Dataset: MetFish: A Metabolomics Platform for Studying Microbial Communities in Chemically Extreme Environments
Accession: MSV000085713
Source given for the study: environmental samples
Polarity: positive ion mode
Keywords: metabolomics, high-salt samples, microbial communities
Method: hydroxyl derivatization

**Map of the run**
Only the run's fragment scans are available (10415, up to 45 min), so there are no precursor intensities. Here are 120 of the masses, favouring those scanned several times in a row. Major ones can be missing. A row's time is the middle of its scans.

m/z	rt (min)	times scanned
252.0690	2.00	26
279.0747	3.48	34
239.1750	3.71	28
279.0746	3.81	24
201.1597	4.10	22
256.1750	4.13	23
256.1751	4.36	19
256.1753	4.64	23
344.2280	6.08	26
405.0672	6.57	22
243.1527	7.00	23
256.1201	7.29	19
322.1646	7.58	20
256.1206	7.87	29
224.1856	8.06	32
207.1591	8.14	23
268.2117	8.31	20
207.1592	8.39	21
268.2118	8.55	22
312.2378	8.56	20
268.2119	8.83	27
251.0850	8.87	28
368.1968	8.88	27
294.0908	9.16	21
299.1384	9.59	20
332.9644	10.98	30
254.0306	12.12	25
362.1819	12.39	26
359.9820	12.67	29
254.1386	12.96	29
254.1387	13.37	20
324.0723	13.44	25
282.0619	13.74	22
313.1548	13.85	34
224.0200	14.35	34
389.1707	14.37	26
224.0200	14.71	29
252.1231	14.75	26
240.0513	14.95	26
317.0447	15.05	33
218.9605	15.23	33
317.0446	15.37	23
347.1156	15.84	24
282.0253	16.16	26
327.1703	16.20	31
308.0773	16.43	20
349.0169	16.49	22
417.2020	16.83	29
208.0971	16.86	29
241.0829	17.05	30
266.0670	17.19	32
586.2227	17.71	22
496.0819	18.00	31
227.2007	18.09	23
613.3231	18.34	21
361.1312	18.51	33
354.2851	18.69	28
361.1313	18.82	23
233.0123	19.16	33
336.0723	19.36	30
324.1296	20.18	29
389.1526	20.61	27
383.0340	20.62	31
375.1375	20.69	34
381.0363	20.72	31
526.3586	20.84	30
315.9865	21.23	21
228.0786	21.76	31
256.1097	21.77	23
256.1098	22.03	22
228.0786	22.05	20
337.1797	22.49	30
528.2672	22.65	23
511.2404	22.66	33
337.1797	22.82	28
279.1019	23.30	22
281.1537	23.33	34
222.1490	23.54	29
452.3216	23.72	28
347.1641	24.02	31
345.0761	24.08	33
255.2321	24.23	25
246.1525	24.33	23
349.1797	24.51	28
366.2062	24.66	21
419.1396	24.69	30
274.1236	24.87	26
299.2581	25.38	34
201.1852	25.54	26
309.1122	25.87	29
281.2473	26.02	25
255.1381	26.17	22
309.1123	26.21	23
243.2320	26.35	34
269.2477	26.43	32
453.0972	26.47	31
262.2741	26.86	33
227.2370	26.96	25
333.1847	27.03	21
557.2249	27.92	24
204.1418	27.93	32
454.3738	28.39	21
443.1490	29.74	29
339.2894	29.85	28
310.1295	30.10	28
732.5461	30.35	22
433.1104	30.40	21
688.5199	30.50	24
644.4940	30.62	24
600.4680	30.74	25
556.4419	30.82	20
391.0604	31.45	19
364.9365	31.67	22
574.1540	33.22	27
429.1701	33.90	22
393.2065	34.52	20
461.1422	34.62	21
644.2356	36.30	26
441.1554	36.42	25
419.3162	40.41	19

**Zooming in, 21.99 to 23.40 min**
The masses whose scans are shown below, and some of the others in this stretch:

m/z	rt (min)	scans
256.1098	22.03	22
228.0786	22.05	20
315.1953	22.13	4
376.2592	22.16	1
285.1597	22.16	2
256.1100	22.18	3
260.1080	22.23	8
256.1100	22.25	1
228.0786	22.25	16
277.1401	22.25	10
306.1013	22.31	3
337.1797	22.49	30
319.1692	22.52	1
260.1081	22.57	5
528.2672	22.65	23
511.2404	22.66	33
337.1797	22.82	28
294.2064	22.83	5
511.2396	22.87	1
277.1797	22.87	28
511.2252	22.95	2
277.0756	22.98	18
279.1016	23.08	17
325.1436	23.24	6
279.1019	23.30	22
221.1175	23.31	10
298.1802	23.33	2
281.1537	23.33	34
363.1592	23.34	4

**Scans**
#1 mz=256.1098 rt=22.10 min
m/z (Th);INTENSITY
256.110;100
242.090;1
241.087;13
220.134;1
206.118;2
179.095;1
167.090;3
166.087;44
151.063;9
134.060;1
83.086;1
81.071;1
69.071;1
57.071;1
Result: Tentative composition C13H19ClNO2+. Estimated probability 0.58.
Peaks: 256.110 = C13H19ClNO2+ (precursor); 241.087 = C12H16ClNO2+•; 166.087 = C9H12NO2+; 151.063 = C8H9NO2+•
Chance of each structure for C13H18ClNO2 [M+H]+: CN(C)c1ccc(C(=O)OCCCCCl)cc1 (in silico) (14%); other (86%)

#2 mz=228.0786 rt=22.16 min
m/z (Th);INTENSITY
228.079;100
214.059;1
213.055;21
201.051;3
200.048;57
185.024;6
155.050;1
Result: C11H15ClNO2+; most likely C11H14ClNO2 as [M+H]+. No structure assigned. Estimated probability 0.73.
Peaks: 228.079 = C11H15ClNO2+ (precursor); 213.055 = C10H12ClNO2+•; 200.048 = C9H11ClNO2+; 185.024 = C8H8ClNO2+•
Chance of each structure for C11H14ClNO2 [M+H]+: ethyl 3-chloro-4-(dimethylamino)benzoate, CCOC(=O)c1ccc(N(C)C)c(Cl)c1 (12%); ethyl 3-chloro-5-(dimethylamino)benzoate, CCOC(=O)c1cc(Cl)cc(N(C)C)c1 (8%); ethyl 2-chloro-4-(dimethylamino)benzoate, CCOC(=O)c1ccc(N(C)C)cc1Cl (3%); other (77%)

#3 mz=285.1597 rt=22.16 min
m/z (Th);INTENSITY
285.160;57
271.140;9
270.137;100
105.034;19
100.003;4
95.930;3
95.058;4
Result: C17H21N2O2+; most likely C17H20N2O2 as [M+H]+. No structure assigned. Estimated probability 0.85.
Peaks: 285.160 = C17H21N2O2+ (precursor); 270.137 = C16H18N2O2+•; 105.034 = C7H5O+

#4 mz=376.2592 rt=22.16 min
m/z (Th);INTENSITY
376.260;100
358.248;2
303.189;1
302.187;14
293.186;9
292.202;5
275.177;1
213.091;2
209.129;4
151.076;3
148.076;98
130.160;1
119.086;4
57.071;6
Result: [M+H]+ of C21H33N3O3; a weak lead is CC(C)(C)C(=O)Nc1cc(NC(=O)C(C)(C)C)cc(NC(=O)C(C)(C)C)c1 or something close to it. Estimated probability 0.51. Likely class: Benzene and substituted derivatives.
Peaks: 376.260 = C21H34N3O3+ (precursor); 302.187 = C17H24N3O2+; 209.129 = C11H17N2O2+; 148.076 = C9H10NO+; 119.086 = C9H11+; 57.071 = C4H9+
Chance of each structure for C21H33N3O3 [M+H]+: CC(C)(C)C(=O)Nc1cc(NC(=O)C(C)(C)C)cc(NC(=O)C(C)(C)C)c1 (29%); CC(C)(C)C(=O)c1c(N)c(C(=O)C(C)(C)C)c(N)c(C(=O)C(C)(C)C)c1N (5%); other (66%)

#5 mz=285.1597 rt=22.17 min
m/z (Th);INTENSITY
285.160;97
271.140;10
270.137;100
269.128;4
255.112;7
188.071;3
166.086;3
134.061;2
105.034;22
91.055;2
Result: C17H21N2O2+; most likely C17H20N2O2 as [M+H]+. No structure assigned.

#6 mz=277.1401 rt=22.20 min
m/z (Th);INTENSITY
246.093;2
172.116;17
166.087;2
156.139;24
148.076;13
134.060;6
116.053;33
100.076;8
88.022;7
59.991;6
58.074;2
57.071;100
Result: Tentative composition C12H25N2OS2+. Estimated probability 0.57.
Peaks: 172.116 = C9H18NS+; 156.139 = C9H18NO+; 148.076 = C9H10NO+; 134.060 = C8H8NO+; 116.053 = C5H10NS+; 100.076 = C5H10NO+; 88.022 = C3H6NS+; 59.991 = CH2NS+; 57.071 = C4H9+

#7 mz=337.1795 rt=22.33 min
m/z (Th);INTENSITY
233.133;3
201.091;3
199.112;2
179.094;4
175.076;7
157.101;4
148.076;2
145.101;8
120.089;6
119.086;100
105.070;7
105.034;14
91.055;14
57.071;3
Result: C22H25O3+; most likely C22H24O3 as [M+H]+. No structure assigned. Estimated probability 0.81.
Peaks: 175.076 = C11H11O2+; 145.101 = C11H13+; 119.086 = C9H11+; 105.070 = C8H9+; 105.034 = C7H5O+; 91.055 = C7H7+

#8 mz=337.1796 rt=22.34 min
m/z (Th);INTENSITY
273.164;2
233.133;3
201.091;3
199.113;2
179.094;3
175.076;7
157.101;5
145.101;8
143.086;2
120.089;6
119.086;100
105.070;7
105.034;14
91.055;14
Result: Tentative composition C22H25O3+. Estimated probability 0.81.
Peaks: 175.076 = C11H11O2+; 157.101 = C12H13+; 145.101 = C11H13+; 119.086 = C9H11+; 105.070 = C8H9+; 105.034 = C7H5O+; 91.055 = C7H7+

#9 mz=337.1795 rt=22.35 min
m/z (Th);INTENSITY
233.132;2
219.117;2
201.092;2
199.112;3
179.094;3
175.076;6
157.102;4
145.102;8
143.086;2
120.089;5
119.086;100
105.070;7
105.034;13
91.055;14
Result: Tentative composition C22H25O3+. Estimated probability 0.81.
Peaks: 175.076 = C11H11O2+; 157.102 = C12H13+; 145.102 = C11H13+; 119.086 = C9H11+; 105.070 = C8H9+; 105.034 = C7H5O+; 91.055 = C7H7+

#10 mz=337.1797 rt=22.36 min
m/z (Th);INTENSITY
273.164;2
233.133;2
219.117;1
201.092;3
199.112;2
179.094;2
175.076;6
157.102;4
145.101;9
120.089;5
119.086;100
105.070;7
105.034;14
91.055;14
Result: Tentative composition C22H25O3+. Estimated probability 0.81.
Peaks: 175.076 = C11H11O2+; 145.101 = C11H13+; 119.086 = C9H11+; 105.070 = C8H9+; 105.034 = C7H5O+; 91.055 = C7H7+

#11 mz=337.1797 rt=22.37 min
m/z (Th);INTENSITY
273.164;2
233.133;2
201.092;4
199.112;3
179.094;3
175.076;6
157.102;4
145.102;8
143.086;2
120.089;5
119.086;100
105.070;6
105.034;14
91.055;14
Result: Tentative composition C22H25O3+. Estimated probability 0.81.
Peaks: 175.076 = C11H11O2+; 157.102 = C12H13+; 145.102 = C11H13+; 119.086 = C9H11+; 105.070 = C8H9+; 105.034 = C7H5O+; 91.055 = C7H7+

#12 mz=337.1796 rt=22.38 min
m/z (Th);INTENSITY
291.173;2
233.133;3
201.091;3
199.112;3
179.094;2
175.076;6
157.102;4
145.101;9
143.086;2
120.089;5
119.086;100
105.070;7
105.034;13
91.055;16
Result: Tentative composition C22H25O3+. Estimated probability 0.81.
Peaks: 175.076 = C11H11O2+; 145.101 = C11H13+; 119.086 = C9H11+; 105.070 = C8H9+; 105.034 = C7H5O+; 91.055 = C7H7+

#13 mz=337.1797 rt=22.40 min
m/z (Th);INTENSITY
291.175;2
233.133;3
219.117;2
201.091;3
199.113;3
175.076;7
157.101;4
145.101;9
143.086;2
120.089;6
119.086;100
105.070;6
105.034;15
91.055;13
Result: Tentative composition C22H25O3+. Estimated probability 0.81.
Peaks: 175.076 = C11H11O2+; 157.101 = C12H13+; 145.101 = C11H13+; 119.086 = C9H11+; 105.070 = C8H9+; 105.034 = C7H5O+; 91.055 = C7H7+

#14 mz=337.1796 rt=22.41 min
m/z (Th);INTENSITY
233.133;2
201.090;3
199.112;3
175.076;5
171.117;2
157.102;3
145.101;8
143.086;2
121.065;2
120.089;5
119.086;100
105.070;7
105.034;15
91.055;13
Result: Tentative composition C22H25O3+. Estimated probability 0.81.
Peaks: 175.076 = C11H11O2+; 145.101 = C11H13+; 119.086 = C9H11+; 105.070 = C8H9+; 105.034 = C7H5O+; 91.055 = C7H7+

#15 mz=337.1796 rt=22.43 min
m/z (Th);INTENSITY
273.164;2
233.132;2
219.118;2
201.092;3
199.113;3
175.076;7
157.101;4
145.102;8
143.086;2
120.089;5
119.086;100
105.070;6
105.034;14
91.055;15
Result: Tentative composition C22H25O3+. Estimated probability 0.81.
Peaks: 175.076 = C11H11O2+; 157.101 = C12H13+; 145.102 = C11H13+; 119.086 = C9H11+; 105.070 = C8H9+; 105.034 = C7H5O+; 91.055 = C7H7+

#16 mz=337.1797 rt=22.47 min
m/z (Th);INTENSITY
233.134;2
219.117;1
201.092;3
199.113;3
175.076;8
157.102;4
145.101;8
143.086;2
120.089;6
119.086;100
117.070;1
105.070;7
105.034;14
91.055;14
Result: Tentative composition C22H25O3+. Estimated probability 0.81.
Peaks: 175.076 = C11H11O2+; 145.101 = C11H13+; 119.086 = C9H11+; 105.070 = C8H9+; 105.034 = C7H5O+; 91.055 = C7H7+

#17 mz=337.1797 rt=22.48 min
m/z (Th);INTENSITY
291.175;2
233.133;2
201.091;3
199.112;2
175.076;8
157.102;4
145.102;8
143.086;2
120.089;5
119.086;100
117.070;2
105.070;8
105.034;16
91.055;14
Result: Tentative composition C22H25O3+. Estimated probability 0.81.
Peaks: 175.076 = C11H11O2+; 157.102 = C12H13+; 145.102 = C11H13+; 119.086 = C9H11+; 105.070 = C8H9+; 105.034 = C7H5O+; 91.055 = C7H7+

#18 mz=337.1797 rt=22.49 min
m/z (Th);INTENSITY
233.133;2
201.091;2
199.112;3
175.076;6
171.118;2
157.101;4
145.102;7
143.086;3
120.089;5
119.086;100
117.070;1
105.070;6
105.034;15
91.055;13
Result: Tentative composition C22H25O3+. Estimated probability 0.81.
Peaks: 175.076 = C11H11O2+; 157.101 = C12H13+; 145.102 = C11H13+; 119.086 = C9H11+; 105.070 = C8H9+; 105.034 = C7H5O+; 91.055 = C7H7+

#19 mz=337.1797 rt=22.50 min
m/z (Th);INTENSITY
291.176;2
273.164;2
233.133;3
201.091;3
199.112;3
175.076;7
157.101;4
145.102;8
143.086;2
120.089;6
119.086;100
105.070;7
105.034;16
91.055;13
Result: Tentative composition C22H25O3+. Estimated probability 0.81.
Peaks: 175.076 = C11H11O2+; 157.101 = C12H13+; 145.102 = C11H13+; 119.086 = C9H11+; 105.070 = C8H9+; 105.034 = C7H5O+; 91.055 = C7H7+

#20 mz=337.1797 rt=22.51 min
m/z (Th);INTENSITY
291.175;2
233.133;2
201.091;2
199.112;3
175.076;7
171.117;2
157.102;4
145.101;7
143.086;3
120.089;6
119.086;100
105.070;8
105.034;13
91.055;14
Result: Tentative composition C22H25O3+. Estimated probability 0.81.
Peaks: 175.076 = C11H11O2+; 145.101 = C11H13+; 119.086 = C9H11+; 105.070 = C8H9+; 105.034 = C7H5O+; 91.055 = C7H7+

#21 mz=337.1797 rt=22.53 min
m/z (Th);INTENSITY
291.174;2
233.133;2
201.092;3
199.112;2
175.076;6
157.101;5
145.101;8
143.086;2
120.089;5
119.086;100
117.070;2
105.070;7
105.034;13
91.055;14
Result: Tentative composition C22H25O3+. Estimated probability 0.81.
Peaks: 175.076 = C11H11O2+; 157.101 = C12H13+; 145.101 = C11H13+; 119.086 = C9H11+; 105.070 = C8H9+; 105.034 = C7H5O+; 91.055 = C7H7+

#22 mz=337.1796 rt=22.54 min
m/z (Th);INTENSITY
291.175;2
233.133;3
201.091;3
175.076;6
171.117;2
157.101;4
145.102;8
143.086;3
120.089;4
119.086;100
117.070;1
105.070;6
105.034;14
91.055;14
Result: Tentative composition C22H25O3+. Estimated probability 0.81.
Peaks: 175.076 = C11H11O2+; 145.102 = C11H13+; 119.086 = C9H11+; 105.070 = C8H9+; 105.034 = C7H5O+; 91.055 = C7H7+

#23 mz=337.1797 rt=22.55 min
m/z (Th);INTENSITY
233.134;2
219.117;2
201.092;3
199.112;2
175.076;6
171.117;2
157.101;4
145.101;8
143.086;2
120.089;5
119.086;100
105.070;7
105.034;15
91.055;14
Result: Tentative composition C22H25O3+. Estimated probability 0.81.
Peaks: 175.076 = C11H11O2+; 145.101 = C11H13+; 119.086 = C9H11+; 105.070 = C8H9+; 105.034 = C7H5O+; 91.055 = C7H7+

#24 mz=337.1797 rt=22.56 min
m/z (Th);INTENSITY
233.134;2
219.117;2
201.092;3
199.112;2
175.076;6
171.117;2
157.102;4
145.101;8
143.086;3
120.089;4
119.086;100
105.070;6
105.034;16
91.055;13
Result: Tentative composition C22H25O3+. Estimated probability 0.81.
Peaks: 175.076 = C11H11O2+; 157.102 = C12H13+; 145.101 = C11H13+; 119.086 = C9H11+; 105.070 = C8H9+; 105.034 = C7H5O+; 91.055 = C7H7+

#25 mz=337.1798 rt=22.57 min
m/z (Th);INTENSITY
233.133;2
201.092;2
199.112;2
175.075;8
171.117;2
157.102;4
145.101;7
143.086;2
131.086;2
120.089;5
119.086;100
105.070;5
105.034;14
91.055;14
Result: Tentative composition C22H25O3+. Estimated probability 0.81.
Peaks: 175.075 = C11H11O2+; 145.101 = C11H13+; 119.086 = C9H11+; 105.070 = C8H9+; 105.034 = C7H5O+; 91.055 = C7H7+

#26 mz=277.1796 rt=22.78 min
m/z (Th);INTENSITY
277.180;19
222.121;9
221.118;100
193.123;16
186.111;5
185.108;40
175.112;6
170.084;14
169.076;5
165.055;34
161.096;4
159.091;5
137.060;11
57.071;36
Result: C17H25O3+; most likely C17H24O3 as [M+H]+. No structure assigned. Estimated probability 0.80.
Peaks: 277.180 = C17H25O3+ (precursor); 221.118 = C13H17O3+; 193.123 = C12H17O2+; 175.112 = C12H15O+; 165.055 = C9H9O3+; 137.060 = C8H9O2+; 57.071 = C4H9+

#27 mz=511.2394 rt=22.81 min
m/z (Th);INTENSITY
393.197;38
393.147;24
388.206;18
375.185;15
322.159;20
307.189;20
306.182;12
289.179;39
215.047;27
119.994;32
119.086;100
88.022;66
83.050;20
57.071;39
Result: Small ions: 119.086 C9H11+, 83.050 C5H7O+.

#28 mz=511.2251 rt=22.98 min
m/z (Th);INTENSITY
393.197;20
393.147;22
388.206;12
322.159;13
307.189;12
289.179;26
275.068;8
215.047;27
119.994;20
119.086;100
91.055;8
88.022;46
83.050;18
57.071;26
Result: Tentative composition C29H36O6P+. Estimated probability 0.78.
Peaks: 393.147 = C20H26O6P+; 388.206 = C26H28O3+•; 215.047 = C9H12O4P+; 119.086 = C9H11+; 91.055 = C7H7+; 83.050 = C5H7O+; 57.071 = C4H9+
Chance of each structure for C29H35O6P [M+H]+: CC(C)(c1ccccc1)c1ccc(OP2(=O)OCC(CO)(CO)CO2)c(C(C)(C)c2ccccc2)c1 (in silico) (10%); other (90%)

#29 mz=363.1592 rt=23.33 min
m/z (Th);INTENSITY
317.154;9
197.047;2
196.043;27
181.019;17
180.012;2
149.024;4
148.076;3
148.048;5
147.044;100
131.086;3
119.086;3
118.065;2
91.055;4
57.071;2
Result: Candidate ion formulas, none certain: C15H27N2O6S+ 0.12.

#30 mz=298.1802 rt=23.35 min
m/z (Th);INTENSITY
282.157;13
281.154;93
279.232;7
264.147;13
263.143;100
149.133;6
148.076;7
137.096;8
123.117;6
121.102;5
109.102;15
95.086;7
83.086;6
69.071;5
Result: C19H24NO2+; most likely C19H20O2 as [M+NH4]+. No structure assigned.

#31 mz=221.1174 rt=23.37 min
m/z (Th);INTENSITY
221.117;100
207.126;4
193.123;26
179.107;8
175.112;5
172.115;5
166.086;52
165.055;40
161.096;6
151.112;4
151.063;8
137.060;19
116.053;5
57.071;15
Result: Ion formula C13H17O3+; adduct and structure open. Estimated probability 0.98.
Peaks: 221.117 = C13H17O3+ (precursor); 193.123 = C12H17O2+; 179.107 = C11H15O2+; 175.112 = C12H15O+; 165.055 = C9H9O3+; 161.096 = C11H13O+; 151.112 = C10H15O+; 137.060 = C8H9O2+; 57.071 = C4H9+

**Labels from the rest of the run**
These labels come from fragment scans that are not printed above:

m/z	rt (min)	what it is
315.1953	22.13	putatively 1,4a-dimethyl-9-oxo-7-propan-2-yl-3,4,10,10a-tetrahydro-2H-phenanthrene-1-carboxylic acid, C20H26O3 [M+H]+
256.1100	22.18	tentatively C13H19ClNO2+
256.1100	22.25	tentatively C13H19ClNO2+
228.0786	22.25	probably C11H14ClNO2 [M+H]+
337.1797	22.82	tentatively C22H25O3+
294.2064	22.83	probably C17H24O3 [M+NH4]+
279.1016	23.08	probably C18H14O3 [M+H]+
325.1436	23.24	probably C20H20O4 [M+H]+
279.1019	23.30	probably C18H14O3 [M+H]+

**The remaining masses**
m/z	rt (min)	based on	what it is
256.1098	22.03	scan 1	tentatively C13H19ClNO2+
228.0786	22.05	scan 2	probably C11H14ClNO2 [M+H]+
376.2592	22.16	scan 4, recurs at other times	tentatively CC(C)(C)C(=O)Nc1cc(NC(=O)C(C)(C)C)cc(NC(=O)C(C)(C)C)c1 or an isomer, C21H33N3O3 [M+H]+, usually a lab contaminant (perhaps background, or a peak's tail)
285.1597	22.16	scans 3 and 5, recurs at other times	probably C17H20N2O2 [M+H]+ (perhaps background, or a peak's tail)
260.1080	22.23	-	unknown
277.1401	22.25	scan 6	tentatively C12H25N2OS2+
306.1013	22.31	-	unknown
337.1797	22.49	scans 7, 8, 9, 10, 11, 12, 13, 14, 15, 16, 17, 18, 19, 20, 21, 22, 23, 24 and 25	probably C22H24O3 [M+H]+
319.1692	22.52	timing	probably [M+H-H2O]+ of the molecule that gives 337.1797 (C22H24O3)
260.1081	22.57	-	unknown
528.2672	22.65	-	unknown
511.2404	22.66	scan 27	unknown
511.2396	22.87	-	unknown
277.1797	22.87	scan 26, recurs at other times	probably C17H24O3 [M+H]+ (perhaps background, or a peak's tail)
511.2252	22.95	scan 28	tentatively C29H36O6P+
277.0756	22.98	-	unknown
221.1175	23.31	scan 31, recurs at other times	C13H17O3+ (perhaps background, or a peak's tail)
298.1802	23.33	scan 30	probably C19H20O2 [M+NH4]+
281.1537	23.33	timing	probably [M+H]+ of the molecule that gives 298.1802 (C19H20O2)
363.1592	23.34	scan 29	unknown

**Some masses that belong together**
- At 22.49 min, 2 masses probably come from one molecule, C22H24O3: 337.1797 [M+H]+ and 319.1692 [M+H-H2O]+.
- At 23.33 min, 2 masses probably come from one molecule, C19H20O2: 298.1802 [M+NH4]+ and 281.1537 [M+H]+.